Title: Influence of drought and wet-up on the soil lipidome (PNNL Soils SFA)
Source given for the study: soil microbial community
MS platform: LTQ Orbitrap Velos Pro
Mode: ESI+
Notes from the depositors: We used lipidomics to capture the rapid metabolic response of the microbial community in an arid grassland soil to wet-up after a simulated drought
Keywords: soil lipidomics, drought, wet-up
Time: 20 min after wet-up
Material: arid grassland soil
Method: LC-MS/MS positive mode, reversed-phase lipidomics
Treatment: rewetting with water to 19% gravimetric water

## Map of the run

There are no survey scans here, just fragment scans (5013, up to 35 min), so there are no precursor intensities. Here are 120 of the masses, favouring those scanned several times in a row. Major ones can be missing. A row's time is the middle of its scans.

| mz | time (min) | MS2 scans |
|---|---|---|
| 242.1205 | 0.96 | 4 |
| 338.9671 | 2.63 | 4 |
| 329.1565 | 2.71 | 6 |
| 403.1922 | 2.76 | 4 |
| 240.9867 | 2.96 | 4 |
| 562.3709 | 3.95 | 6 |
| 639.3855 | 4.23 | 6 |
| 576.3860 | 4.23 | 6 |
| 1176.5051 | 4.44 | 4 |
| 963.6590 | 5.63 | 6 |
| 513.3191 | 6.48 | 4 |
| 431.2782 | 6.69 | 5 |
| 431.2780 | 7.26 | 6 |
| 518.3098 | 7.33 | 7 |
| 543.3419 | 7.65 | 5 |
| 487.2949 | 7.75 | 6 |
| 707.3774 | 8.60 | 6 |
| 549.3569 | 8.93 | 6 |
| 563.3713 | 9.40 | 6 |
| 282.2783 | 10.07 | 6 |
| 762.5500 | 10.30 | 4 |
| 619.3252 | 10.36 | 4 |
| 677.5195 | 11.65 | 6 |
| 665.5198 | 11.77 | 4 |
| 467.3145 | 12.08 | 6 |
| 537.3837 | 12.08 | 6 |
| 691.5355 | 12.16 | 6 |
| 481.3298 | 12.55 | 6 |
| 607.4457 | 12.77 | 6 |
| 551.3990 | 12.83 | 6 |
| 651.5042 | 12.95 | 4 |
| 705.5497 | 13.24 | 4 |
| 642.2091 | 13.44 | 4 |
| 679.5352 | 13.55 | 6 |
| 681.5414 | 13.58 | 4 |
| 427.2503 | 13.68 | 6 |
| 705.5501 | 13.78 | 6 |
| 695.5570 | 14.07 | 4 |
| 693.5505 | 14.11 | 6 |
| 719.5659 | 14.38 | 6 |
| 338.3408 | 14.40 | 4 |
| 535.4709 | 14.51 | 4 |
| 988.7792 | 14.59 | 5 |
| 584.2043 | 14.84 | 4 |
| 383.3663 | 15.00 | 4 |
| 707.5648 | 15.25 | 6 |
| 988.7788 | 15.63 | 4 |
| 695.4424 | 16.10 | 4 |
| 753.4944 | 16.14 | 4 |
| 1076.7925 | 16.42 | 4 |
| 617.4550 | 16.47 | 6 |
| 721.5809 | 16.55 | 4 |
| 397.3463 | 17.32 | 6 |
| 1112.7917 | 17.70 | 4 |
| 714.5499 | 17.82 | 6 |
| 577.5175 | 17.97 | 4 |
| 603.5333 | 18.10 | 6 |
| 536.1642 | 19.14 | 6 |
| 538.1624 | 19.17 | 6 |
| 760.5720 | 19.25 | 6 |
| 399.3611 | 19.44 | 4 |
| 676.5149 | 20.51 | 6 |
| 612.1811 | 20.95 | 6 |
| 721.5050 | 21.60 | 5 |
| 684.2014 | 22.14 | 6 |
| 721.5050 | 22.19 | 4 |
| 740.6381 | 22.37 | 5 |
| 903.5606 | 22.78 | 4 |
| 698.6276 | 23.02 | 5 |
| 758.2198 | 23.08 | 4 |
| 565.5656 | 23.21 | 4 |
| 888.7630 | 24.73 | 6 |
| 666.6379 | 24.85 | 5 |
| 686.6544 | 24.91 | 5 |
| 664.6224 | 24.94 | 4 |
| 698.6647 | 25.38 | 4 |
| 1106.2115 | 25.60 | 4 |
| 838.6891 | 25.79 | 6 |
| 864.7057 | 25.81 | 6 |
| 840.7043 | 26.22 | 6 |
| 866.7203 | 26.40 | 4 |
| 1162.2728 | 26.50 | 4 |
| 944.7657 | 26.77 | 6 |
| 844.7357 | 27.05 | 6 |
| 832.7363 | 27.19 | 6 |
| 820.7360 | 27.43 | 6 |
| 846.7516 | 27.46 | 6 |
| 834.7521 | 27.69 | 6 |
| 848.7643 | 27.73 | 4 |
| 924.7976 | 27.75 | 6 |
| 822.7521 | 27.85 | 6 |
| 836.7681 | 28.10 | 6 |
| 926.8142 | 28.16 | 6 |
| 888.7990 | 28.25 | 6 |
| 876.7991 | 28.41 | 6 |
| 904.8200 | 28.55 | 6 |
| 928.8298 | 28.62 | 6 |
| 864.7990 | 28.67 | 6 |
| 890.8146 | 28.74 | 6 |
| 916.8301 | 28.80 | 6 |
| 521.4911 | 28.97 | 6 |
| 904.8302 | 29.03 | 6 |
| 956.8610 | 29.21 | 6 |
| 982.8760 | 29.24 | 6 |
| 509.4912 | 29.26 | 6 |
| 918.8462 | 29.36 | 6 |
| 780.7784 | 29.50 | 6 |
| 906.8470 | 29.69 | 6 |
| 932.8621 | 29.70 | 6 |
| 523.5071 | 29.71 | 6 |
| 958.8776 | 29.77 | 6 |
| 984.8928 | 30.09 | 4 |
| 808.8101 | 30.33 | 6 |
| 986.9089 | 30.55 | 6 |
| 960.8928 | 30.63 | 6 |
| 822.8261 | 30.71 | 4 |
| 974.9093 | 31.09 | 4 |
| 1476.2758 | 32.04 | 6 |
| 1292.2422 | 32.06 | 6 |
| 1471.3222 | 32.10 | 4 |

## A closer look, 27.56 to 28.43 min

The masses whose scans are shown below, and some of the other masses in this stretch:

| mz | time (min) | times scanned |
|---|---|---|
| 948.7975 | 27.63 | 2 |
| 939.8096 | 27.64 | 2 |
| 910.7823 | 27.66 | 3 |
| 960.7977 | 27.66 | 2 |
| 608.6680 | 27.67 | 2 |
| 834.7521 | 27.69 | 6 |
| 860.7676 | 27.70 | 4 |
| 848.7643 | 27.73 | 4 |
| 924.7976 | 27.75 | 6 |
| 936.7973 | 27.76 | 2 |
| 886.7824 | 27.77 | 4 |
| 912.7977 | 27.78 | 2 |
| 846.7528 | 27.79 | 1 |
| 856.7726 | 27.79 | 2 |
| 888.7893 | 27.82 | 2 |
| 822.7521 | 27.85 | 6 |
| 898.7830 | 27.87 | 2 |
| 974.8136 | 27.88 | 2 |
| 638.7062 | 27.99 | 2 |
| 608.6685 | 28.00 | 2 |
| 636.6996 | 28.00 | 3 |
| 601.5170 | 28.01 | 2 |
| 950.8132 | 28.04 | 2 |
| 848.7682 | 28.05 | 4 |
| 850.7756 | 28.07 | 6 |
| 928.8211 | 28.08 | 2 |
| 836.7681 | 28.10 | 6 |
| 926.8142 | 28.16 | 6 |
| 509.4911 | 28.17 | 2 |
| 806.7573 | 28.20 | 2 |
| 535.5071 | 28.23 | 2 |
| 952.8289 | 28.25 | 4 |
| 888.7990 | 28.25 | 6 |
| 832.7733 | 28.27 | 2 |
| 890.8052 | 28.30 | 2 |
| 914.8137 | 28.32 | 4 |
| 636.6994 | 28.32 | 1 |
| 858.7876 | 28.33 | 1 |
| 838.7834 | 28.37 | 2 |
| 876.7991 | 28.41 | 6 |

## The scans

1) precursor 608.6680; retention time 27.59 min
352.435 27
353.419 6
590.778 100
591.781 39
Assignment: Tentative composition C41H86NO+. This scan alone may not settle the call.

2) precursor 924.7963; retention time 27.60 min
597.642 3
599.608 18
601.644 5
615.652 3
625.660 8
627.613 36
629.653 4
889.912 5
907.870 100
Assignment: Tentative composition C59H106NO6+. This scan alone may not settle the call. Some main peaks are unassigned, so the spectrum may be mixed.

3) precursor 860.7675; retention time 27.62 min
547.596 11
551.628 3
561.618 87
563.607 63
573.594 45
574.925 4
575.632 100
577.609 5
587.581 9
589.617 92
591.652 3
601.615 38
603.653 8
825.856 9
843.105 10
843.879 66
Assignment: Tentative composition C54H102NO6+.

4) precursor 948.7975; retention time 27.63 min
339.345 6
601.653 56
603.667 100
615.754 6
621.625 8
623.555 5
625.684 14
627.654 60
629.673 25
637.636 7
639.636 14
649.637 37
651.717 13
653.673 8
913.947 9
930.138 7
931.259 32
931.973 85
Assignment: Tentative composition C61H106NO6+.

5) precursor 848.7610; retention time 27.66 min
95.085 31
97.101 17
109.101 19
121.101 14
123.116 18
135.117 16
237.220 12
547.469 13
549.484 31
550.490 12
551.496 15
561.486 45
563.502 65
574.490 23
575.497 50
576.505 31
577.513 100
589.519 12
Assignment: Tentative composition C53H100NO6+. The selected precursor is its M+2 isotope peak.

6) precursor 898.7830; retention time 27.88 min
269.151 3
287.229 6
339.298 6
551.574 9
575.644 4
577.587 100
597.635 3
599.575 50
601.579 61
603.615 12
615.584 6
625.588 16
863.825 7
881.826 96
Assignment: Tentative composition C57H104NO6+.

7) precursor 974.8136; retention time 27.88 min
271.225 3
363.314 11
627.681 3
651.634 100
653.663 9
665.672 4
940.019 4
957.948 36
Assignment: Tentative composition C63H108NO6+.

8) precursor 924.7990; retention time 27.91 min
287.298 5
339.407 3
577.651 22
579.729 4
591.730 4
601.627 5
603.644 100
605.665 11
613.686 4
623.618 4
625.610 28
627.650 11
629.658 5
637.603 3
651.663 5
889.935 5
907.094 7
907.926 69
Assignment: Ion formula C59H106NO6+; adduct and structure open. This scan alone may not settle the call.

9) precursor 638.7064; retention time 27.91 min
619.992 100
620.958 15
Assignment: Likely inorganic or metal-containing ion. This scan alone may not settle the call.

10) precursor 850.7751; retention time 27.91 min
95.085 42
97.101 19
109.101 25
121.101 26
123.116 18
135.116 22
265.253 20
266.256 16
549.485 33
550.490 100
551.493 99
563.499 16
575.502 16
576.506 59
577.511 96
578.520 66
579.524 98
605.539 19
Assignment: Ion formula C53H102NO6+; adduct and structure open. The selected precursor is its M+2 isotope peak.

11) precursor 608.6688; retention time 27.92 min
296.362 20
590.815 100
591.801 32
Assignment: Likely inorganic or metal-containing ion. This scan alone may not settle the call.

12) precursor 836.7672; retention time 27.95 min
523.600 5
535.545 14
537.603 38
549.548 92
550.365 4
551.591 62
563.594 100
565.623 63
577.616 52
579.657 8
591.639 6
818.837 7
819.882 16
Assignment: Ion formula C52H102NO6+; adduct and structure open. This scan alone may not settle the call.

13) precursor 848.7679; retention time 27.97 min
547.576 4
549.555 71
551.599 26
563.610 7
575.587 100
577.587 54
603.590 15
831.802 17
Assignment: Tentative composition C53H102NO6+. This scan alone may not settle the call.

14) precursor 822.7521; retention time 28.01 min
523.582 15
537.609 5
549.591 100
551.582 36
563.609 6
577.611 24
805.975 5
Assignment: Ion formula C51H100NO6+; adduct and structure open. This scan alone may not settle the call.

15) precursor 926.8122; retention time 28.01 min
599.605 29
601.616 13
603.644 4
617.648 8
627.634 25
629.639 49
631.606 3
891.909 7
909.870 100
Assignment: Tentative composition C59H108NO6+. This scan alone may not settle the call.

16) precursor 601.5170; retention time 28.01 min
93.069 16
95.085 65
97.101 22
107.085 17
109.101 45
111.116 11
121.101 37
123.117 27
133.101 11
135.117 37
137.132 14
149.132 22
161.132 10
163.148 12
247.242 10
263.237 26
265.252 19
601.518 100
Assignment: Peaks explained: 109.101 C8H13+, 95.085 C7H11+. Tentative composition C39H69O4+.

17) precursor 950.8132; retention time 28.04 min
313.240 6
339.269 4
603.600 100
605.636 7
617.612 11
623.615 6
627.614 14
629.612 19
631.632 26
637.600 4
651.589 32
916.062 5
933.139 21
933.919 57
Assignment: Tentative composition C61H108NO6+.

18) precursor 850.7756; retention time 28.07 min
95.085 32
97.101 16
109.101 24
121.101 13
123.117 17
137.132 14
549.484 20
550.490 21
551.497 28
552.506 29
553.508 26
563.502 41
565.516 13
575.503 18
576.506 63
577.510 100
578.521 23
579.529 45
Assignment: Ion formula C53H102NO6+; adduct and structure open. The selected precursor is its M+2 isotope peak.

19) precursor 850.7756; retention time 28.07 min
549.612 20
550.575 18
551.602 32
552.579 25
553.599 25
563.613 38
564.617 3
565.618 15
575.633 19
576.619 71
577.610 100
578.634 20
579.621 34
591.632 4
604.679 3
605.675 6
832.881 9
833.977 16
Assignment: Tentative composition C53H102NO6+. The selected precursor is its M+2 isotope peak.

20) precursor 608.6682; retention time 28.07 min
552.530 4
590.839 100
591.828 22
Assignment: Tentative composition C41H86NO+. This scan alone may not settle the call.

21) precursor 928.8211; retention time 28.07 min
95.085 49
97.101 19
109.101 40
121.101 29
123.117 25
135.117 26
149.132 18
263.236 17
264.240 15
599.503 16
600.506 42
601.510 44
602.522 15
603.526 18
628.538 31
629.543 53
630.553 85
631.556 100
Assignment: Ion formula C59H108NO6+; adduct and structure open. The selected precursor is its M+2 isotope peak.

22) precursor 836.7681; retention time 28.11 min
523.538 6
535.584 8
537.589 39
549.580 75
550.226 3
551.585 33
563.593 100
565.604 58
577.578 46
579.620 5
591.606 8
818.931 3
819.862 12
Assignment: Ion formula C52H102NO6+; adduct and structure open. This scan alone may not settle the call.

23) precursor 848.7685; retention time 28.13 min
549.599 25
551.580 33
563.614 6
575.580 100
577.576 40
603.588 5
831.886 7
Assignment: Tentative composition C53H102NO6+. This scan alone may not settle the call.

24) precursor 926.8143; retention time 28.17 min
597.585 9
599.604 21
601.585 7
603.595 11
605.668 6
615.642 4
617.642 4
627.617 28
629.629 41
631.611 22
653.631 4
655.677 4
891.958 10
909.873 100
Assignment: Tentative composition C59H108NO6+.

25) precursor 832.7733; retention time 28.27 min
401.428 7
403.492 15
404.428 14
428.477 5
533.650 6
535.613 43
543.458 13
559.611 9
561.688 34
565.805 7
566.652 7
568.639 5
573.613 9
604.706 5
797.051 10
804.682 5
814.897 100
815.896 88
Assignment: Tentative composition C53H102NO5+. This scan alone may not settle the call.

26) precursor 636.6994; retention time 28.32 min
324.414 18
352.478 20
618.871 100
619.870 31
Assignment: Likely inorganic or metal-containing ion. This scan alone may not settle the call.

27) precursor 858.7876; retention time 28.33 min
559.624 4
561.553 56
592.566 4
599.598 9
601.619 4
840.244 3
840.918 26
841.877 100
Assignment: Tentative composition C55H104NO5+. This scan alone may not settle the call.

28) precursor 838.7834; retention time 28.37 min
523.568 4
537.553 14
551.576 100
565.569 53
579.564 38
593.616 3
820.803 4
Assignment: Tentative composition C52H104NO6+. This scan alone may not settle the call.

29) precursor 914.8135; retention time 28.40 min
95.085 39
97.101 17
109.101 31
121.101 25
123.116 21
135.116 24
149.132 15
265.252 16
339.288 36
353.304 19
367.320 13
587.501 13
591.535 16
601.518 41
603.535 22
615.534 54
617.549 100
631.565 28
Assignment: triacylglycerol; TG 55:4; C58H104O6; [M+NH4]+.

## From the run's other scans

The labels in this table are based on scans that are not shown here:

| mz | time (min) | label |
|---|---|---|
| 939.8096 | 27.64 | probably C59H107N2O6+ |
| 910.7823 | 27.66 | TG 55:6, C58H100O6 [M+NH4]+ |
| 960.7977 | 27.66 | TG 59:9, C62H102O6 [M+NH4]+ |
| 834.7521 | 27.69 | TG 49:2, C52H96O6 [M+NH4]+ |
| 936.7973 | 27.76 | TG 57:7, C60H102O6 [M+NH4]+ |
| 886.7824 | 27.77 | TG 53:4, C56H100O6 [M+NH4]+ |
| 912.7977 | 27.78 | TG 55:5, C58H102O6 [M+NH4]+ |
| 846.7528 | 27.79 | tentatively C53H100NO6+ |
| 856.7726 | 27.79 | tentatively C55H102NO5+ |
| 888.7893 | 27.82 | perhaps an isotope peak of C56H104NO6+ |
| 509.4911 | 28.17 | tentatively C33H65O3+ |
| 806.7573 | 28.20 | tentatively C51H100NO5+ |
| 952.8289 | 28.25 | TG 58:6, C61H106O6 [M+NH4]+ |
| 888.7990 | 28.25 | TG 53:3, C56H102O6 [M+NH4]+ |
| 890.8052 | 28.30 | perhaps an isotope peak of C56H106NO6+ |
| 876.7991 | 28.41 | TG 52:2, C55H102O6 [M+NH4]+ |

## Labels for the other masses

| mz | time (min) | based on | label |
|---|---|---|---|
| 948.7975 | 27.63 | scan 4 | tentatively C61H106NO6+ |
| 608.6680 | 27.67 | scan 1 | tentatively C41H86NO+ |
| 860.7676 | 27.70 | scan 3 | tentatively C54H102NO6+ |
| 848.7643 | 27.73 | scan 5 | perhaps an isotope peak of C53H100NO6+ |
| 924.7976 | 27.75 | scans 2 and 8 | tentatively C59H106NO6+ (the spectrum may be mixed) |
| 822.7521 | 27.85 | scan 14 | probably C51H100NO6+ |
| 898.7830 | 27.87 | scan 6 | tentatively C57H104NO6+ |
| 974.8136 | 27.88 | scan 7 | tentatively C63H108NO6+ |
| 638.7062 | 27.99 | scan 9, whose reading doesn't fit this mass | unlabelled |
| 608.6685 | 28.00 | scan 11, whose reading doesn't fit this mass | unlabelled |
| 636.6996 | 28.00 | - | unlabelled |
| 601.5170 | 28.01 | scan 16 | tentatively C39H69O4+ |
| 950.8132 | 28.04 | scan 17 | tentatively C61H108NO6+ |
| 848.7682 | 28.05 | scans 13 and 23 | tentatively C53H102NO6+ |
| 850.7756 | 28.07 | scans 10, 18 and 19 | perhaps an isotope peak of C53H102NO6+ |
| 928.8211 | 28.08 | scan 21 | perhaps an isotope peak of C59H108NO6+ |
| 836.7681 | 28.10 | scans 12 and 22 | probably C52H102NO6+ |
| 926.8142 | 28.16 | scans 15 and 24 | tentatively C59H108NO6+ |
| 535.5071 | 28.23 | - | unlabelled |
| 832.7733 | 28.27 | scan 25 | tentatively C53H102NO5+ |
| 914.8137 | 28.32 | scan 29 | TG 55:4, C58H104O6 [M+NH4]+ |
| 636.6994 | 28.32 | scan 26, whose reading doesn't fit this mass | unlabelled |
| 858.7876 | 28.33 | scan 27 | tentatively C55H104NO5+ |
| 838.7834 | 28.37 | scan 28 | tentatively C52H104NO6+ |